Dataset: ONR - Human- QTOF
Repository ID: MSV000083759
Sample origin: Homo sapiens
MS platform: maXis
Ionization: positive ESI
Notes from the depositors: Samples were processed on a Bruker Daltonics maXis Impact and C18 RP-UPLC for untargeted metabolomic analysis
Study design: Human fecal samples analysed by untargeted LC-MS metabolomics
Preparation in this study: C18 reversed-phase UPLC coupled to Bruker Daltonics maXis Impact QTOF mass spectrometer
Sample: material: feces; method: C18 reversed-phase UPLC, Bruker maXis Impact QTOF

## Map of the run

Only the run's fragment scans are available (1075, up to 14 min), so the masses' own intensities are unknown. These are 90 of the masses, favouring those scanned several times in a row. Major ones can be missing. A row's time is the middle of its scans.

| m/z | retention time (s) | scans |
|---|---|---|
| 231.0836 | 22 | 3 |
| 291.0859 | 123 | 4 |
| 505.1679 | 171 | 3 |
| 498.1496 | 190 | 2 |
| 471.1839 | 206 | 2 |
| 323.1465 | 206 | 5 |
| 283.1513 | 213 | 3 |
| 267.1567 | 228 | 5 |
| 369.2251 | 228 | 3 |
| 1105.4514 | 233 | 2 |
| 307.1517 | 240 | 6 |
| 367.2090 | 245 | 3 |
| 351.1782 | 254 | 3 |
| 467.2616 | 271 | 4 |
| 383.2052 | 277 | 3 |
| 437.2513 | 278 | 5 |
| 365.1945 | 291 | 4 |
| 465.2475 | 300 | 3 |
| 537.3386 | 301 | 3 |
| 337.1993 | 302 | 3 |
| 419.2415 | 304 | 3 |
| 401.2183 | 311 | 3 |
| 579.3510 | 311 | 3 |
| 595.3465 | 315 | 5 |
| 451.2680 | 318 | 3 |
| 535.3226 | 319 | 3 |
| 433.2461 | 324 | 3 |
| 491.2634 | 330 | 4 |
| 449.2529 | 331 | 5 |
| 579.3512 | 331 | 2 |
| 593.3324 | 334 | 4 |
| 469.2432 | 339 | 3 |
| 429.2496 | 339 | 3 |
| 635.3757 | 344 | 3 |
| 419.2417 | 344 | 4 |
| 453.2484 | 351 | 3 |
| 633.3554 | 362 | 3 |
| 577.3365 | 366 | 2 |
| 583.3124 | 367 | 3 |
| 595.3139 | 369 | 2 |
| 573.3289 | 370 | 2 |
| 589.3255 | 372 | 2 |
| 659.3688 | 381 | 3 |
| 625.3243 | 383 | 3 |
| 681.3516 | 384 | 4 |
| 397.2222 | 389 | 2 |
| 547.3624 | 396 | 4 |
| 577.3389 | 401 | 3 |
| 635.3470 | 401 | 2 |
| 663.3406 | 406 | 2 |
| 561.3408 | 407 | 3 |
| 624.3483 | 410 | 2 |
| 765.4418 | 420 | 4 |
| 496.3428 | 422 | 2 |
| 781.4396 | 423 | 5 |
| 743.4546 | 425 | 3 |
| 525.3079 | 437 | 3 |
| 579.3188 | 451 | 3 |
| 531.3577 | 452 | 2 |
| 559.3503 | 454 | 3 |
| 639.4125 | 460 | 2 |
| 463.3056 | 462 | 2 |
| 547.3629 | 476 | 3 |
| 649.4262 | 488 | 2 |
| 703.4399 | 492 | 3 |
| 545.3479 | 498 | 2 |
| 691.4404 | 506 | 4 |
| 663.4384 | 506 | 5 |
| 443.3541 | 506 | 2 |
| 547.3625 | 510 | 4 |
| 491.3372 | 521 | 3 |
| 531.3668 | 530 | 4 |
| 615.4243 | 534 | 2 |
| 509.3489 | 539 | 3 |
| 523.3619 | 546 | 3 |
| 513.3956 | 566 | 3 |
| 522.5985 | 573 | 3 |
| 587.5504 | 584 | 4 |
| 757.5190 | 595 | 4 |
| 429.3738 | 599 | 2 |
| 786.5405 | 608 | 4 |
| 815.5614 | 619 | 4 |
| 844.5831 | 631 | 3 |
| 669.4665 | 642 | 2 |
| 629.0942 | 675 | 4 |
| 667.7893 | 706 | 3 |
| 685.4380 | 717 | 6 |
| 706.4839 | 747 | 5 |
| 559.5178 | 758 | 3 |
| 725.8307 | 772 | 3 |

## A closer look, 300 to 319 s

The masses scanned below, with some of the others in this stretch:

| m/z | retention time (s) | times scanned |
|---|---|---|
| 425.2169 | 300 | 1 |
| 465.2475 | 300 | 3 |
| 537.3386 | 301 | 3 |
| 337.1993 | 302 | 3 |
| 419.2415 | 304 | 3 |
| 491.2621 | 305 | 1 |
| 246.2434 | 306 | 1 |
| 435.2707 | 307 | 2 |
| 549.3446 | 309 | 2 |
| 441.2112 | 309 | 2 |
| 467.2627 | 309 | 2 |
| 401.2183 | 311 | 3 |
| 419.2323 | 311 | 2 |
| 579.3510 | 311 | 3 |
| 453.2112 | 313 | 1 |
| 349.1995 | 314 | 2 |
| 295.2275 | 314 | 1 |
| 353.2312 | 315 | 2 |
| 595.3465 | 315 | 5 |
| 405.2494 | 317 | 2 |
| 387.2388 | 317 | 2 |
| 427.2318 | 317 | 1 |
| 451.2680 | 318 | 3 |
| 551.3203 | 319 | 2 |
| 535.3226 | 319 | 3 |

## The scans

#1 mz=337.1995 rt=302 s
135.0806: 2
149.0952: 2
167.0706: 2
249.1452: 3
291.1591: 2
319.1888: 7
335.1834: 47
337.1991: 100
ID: C17H30NaO5+; most likely C17H30O5 as [M+Na]+. No structure assigned.

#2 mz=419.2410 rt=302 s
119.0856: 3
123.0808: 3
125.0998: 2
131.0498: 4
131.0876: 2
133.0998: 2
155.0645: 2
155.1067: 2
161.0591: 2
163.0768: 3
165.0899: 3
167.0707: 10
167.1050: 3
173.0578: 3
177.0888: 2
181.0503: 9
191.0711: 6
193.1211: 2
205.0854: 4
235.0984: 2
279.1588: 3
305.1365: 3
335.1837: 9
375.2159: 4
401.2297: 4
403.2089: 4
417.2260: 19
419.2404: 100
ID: Best ion formula, uncertain: C22H36NaO6+. A better scan would help confirm this. Estimated probability 0.77.
Peaks:
- m/z 119.0856 C9H11+
- m/z 123.0808 C8H11O+
- m/z 131.0498 C9H7O+
- m/z 155.1067 C9H15O2+
- m/z 163.0768 C10H11O2+
- m/z 167.0707 C9H11O3+
- m/z 177.0888 C9H14NaO2+
- m/z 181.0503 C9H9O4+
- m/z 191.0711 C11H11O3+
- m/z 235.0984 C13H15O4+
- m/z 305.1365 C15H22NaO5+
- m/z 401.2297 C22H34NaO5+ (H2O lost)
- m/z 403.2089 C21H32NaO6+ (CH4 lost)
- m/z 419.2404 C22H36NaO6+ precursor

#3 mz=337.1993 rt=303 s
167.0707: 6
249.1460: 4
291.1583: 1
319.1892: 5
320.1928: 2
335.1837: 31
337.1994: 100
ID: C17H30NaO5+; most likely C17H30O5 as [M+Na]+. No structure assigned.

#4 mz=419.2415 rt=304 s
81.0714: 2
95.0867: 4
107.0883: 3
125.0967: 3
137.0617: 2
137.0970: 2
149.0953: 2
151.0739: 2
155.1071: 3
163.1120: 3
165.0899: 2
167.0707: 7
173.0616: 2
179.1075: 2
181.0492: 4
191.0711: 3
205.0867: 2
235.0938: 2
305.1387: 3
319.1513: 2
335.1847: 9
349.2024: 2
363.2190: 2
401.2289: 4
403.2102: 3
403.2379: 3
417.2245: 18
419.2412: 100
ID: Best ion formula, uncertain: C22H36NaO6+. A better scan would help confirm this. Estimated probability 0.76.
Peaks:
- m/z 81.0714 C6H9+
- m/z 95.0867 C7H11+
- m/z 137.0970 C9H13O+
- m/z 155.1071 C9H15O2+
- m/z 163.1120 C11H15O+
- m/z 167.0707 C9H11O3+
- m/z 173.0616 C11H9O2+
- m/z 179.1075 C11H15O2+
- m/z 191.0711 C11H11O3+
- m/z 205.0867 C12H13O3+
- m/z 305.1387 C15H22NaO5+
- m/z 319.1513 C16H24NaO5+
- m/z 363.2190 C21H31O5+
- m/z 401.2289 C22H34NaO5+ (H2O lost)
- m/z 403.2102 C21H32NaO6+ (CH4 lost)
- m/z 419.2412 C22H36NaO6+ precursor

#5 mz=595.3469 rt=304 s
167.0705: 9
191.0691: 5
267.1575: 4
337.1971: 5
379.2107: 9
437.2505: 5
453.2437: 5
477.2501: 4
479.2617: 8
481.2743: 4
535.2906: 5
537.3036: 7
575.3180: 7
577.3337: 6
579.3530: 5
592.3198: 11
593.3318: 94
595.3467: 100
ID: Best ion formula, uncertain: C30H52NaO10+.

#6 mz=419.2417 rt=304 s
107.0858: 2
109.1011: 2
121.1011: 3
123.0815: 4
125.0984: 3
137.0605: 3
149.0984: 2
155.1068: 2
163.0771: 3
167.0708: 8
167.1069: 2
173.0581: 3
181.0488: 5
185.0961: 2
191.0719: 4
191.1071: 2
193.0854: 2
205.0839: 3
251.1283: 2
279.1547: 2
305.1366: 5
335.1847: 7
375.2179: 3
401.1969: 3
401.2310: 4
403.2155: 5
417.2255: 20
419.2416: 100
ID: Best ion formula, uncertain: C22H36NaO6+. A better scan would help confirm this. Estimated probability 0.78.
Peaks:
- m/z 107.0858 C8H11+
- m/z 109.1011 C8H13+
- m/z 121.1011 C9H13+
- m/z 123.0815 C8H11O+
- m/z 137.0605 C8H9O2+
- m/z 155.1068 C9H15O2+
- m/z 163.0771 C10H11O2+
- m/z 167.0708 C9H11O3+
- m/z 167.1069 C10H15O2+
- m/z 185.0961 C13H13O+
- m/z 191.0719 C11H11O3+
- m/z 191.1071 C12H15O2+
- m/z 279.1547 C14H24NaO4+
- m/z 305.1366 C15H22NaO5+
- m/z 401.2310 C22H34NaO5+ (H2O lost)
- m/z 419.2416 C22H36NaO6+ precursor

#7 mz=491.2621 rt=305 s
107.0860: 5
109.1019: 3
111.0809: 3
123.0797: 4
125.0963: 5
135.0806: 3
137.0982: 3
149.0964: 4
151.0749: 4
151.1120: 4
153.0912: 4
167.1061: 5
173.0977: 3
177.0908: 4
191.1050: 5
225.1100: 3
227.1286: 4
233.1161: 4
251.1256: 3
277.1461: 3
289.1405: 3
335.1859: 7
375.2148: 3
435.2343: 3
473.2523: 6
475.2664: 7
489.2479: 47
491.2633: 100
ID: Neutral losses: H2O to 473.2523. Candidate ion formulas, none certain: C27H39O8+, score 0.69; C22H39N2O10+, score 0.15. If C27H39O8+: assigned ions: 473.2523 C27H37O7+, 435.2343 C24H35O7+, 375.2148 C22H31O5+, 335.1859 C19H27O5+, 289.1405 C17H21O4+, 277.1461 C16H21O4+, 251.1256 C14H19O4+, 233.1161 C14H17O3+, 227.1286 C12H19O4+, 225.1100 C12H17O4+, 191.1050 C12H15O2+, 177.0908 C11H13O2+, 173.0977 C12H13O+, 167.1061 C10H15O2+, 153.0912 C9H13O2+, 151.1120 C10H15O+, 151.0749 C9H11O2+, 149.0964 C10H13O+, 135.0806 C9H11O+, 123.0797 C8H11O+, 111.0809 C7H11O+, 109.1019 C8H13+, 107.0860 C8H11+. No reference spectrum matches.

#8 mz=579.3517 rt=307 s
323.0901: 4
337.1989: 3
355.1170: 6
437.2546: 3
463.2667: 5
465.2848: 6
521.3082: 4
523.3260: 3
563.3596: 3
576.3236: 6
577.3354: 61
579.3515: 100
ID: Best ion formula, uncertain: C30H52NaO9+.

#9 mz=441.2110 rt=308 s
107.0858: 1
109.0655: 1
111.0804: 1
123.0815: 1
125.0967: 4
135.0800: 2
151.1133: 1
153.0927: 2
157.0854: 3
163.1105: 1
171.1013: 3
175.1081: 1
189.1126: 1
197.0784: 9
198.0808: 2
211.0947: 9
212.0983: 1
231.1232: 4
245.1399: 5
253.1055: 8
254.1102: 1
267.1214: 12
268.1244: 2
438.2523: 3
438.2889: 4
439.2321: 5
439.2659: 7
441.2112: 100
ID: Best ion formula, uncertain: C20H34NaO9+.
Peaks:
- m/z 107.0858 C8H11+
- m/z 109.0655 C7H9O+
- m/z 111.0804 C7H11O+
- m/z 123.0815 C8H11O+
- m/z 135.0800 C9H11O+
- m/z 151.1133 C10H15O+
- m/z 153.0927 C9H13O2+
- m/z 157.0854 C8H13O3+
- m/z 171.1013 C9H15O3+
- m/z 175.1081 C10H16NaO+
- m/z 189.1126 C9H17O4+
- m/z 231.1232 C11H19O5+
- m/z 245.1399 C12H21O5+
- m/z 441.2112 C20H34NaO9+ precursor

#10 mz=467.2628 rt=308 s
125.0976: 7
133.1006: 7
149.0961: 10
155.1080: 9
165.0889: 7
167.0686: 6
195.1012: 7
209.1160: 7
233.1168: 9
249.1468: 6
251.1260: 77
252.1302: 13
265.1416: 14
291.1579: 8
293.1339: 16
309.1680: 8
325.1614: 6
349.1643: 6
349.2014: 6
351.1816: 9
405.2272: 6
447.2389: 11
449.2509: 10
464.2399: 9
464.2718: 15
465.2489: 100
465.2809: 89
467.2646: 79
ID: C23H40NaO8+; most likely C23H40O8 as [M+Na]+. No structure assigned.

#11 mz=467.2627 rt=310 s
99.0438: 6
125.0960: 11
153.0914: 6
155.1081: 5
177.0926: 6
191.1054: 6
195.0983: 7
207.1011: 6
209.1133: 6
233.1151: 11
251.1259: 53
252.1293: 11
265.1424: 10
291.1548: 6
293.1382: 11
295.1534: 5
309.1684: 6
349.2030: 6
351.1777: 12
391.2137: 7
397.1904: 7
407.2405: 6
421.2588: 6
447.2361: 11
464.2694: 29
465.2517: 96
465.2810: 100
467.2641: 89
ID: Best ion formula, uncertain: C23H40NaO8+. A better scan would help confirm this.

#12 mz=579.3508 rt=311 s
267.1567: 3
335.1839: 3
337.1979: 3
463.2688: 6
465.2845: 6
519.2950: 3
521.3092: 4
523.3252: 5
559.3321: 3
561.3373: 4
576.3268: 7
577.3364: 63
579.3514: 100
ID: Best ion formula, uncertain: C30H52NaO9+.

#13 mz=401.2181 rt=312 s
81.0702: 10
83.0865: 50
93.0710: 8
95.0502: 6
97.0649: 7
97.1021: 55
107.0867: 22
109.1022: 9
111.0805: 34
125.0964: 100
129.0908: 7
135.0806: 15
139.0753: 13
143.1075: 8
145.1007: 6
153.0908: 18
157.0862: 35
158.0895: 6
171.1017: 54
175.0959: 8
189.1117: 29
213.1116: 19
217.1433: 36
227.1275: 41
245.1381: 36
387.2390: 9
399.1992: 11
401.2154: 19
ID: Best ion formula, uncertain: C20H33O8+. Estimated probability 0.78.
Peaks:
- m/z 81.0702 C6H9+
- m/z 83.0865 C6H11+
- m/z 93.0710 C7H9+
- m/z 95.0502 C6H7O+
- m/z 97.0649 C6H9O+
- m/z 97.1021 C7H13+
- m/z 107.0867 C8H11+
- m/z 109.1022 C8H13+
- m/z 111.0805 C7H11O+
- m/z 129.0908 C7H13O2+
- m/z 135.0806 C9H11O+
- m/z 139.0753 C8H11O2+
- m/z 143.1075 C8H15O2+
- m/z 145.1007 C11H13+
- m/z 153.0908 C9H13O2+
- m/z 157.0862 C8H13O3+
- m/z 171.1017 C9H15O3+
- m/z 175.0959 C8H15O4+
- m/z 189.1117 C9H17O4+
- m/z 213.1116 C11H17O4+
- m/z 217.1433 C11H21O4+
- m/z 227.1275 C12H19O4+
- m/z 245.1381 C12H21O5+
- m/z 401.2154 C20H33O8+ precursor

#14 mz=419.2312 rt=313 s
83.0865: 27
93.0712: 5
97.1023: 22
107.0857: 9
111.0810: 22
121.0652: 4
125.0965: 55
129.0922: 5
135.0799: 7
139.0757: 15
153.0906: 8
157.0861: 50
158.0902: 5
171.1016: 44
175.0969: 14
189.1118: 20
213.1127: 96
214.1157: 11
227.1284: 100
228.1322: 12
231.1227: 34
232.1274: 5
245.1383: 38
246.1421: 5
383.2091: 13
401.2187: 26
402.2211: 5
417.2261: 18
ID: Best ion formula, uncertain: C20H35O9+.
Peaks:
- m/z 83.0865 C6H11+
- m/z 93.0712 C7H9+
- m/z 97.1023 C7H13+
- m/z 107.0857 C8H11+
- m/z 111.0810 C7H11O+
- m/z 121.0652 C8H9O+
- m/z 129.0922 C7H13O2+
- m/z 135.0799 C9H11O+
- m/z 139.0757 C8H11O2+
- m/z 153.0906 C9H13O2+
- m/z 157.0861 C8H13O3+
- m/z 171.1016 C9H15O3+
- m/z 175.0969 C8H15O4+
- m/z 189.1118 C9H17O4+
- m/z 213.1127 C11H17O4+
- m/z 227.1284 C12H19O4+
- m/z 231.1227 C11H19O5+
- m/z 245.1383 C12H21O5+
- m/z 383.2091 C20H31O7+ (2 H2O lost)
- m/z 401.2187 C20H33O8+ (H2O lost)

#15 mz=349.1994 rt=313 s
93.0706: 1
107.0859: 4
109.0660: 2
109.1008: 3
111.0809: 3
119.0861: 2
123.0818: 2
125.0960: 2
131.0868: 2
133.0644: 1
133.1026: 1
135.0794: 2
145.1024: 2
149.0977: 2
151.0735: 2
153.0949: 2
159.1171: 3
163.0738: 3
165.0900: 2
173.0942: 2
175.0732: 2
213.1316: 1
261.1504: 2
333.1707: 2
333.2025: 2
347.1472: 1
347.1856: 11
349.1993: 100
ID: Best ion formula, uncertain: C18H30NaO5+. A better scan would help confirm this. Estimated probability 0.65.
Peaks:
- m/z 93.0706 C7H9+
- m/z 107.0859 C8H11+
- m/z 109.0660 C7H9O+
- m/z 109.1008 C8H13+
- m/z 111.0809 C7H11O+
- m/z 119.0861 C9H11+
- m/z 123.0818 C8H11O+
- m/z 131.0868 C10H11+
- m/z 133.0644 C9H9O+
- m/z 133.1026 C10H13+
- m/z 145.1024 C11H13+
- m/z 149.0977 C10H13O+
- m/z 159.1171 C12H15+
- m/z 175.0732 C9H12NaO2+
- m/z 261.1504 C16H21O3+
- m/z 333.1707 C17H26NaO5+ (CH4 lost)
- m/z 349.1993 C18H30NaO5+ precursor

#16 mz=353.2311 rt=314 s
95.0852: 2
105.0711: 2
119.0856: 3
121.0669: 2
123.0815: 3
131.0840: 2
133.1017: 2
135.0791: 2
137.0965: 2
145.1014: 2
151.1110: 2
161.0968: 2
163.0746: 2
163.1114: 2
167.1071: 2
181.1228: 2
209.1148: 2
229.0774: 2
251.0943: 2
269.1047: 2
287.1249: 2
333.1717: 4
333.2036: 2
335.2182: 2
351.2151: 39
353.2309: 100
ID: Best ion formula, uncertain: C18H34NaO5+.

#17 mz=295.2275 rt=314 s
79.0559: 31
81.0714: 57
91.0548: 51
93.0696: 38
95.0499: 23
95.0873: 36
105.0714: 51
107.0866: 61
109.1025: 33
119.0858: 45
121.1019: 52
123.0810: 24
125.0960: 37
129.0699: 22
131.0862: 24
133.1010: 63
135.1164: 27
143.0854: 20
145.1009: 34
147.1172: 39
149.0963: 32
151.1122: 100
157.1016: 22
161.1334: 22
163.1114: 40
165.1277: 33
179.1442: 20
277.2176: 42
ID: C18H31O3+; most likely C18H30O3 as [M+H]+. No structure assigned. Estimated probability 0.92. Likely class: Fatty Acyls.
Peaks:
- m/z 79.0559 C6H7+
- m/z 81.0714 C6H9+
- m/z 91.0548 C7H7+
- m/z 93.0696 C7H9+
- m/z 95.0499 C6H7O+
- m/z 95.0873 C7H11+
- m/z 105.0714 C8H9+
- m/z 107.0866 C8H11+
- m/z 109.1025 C8H13+
- m/z 119.0858 C9H11+
- m/z 121.1019 C9H13+
- m/z 123.0810 C8H11O+
- m/z 129.0699 C10H9+
- m/z 131.0862 C10H11+
- m/z 133.1010 C10H13+
- m/z 135.1164 C10H15+
- m/z 143.0854 C11H11+
- m/z 145.1009 C11H13+
- m/z 147.1172 C11H15+
- m/z 149.0963 C10H13O+
- m/z 151.1122 C10H15O+
- m/z 157.1016 C12H13+
- m/z 161.1334 C12H17+
- m/z 163.1114 C11H15O+
- m/z 165.1277 C11H17O+
- m/z 179.1442 C12H19O+
- m/z 277.2176 C18H29O2+ (H2O lost)

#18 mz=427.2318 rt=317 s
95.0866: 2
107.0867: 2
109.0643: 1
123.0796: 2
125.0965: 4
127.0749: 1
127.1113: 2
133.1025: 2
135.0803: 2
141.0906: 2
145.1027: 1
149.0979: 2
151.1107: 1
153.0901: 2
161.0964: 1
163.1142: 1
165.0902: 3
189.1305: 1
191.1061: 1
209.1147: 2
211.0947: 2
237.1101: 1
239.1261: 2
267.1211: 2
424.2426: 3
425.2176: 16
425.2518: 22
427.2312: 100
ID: Ion formula C20H36NaO8+; adduct and structure open. This ion alone may not settle the call.

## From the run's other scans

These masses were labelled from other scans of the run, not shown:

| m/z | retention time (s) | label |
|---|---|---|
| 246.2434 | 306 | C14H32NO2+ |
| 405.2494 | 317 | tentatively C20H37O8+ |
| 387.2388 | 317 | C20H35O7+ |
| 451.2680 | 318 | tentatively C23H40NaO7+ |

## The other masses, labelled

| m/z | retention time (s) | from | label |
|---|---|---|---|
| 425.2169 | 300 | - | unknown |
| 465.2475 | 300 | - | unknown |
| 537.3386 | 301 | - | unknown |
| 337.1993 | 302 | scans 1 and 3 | probably C17H30O5 [M+Na]+ |
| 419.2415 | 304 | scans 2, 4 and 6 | tentatively C22H36NaO6+ |
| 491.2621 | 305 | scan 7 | unknown |
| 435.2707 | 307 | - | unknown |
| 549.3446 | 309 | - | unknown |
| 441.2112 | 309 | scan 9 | tentatively C20H34NaO9+ |
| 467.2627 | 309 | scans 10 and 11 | probably C23H40O8 [M+Na]+ |
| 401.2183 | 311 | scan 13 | tentatively C20H33O8+ |
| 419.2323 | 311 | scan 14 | tentatively C20H35O9+ |
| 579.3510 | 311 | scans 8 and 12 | tentatively C30H52NaO9+ |
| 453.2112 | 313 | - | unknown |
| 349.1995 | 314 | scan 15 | tentatively C18H30NaO5+ |
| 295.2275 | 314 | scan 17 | probably C18H30O3 [M+H]+ |
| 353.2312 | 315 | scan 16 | tentatively C18H34NaO5+ |
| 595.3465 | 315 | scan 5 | tentatively C30H52NaO10+ |
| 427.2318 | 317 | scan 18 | probably C20H36NaO8+ |
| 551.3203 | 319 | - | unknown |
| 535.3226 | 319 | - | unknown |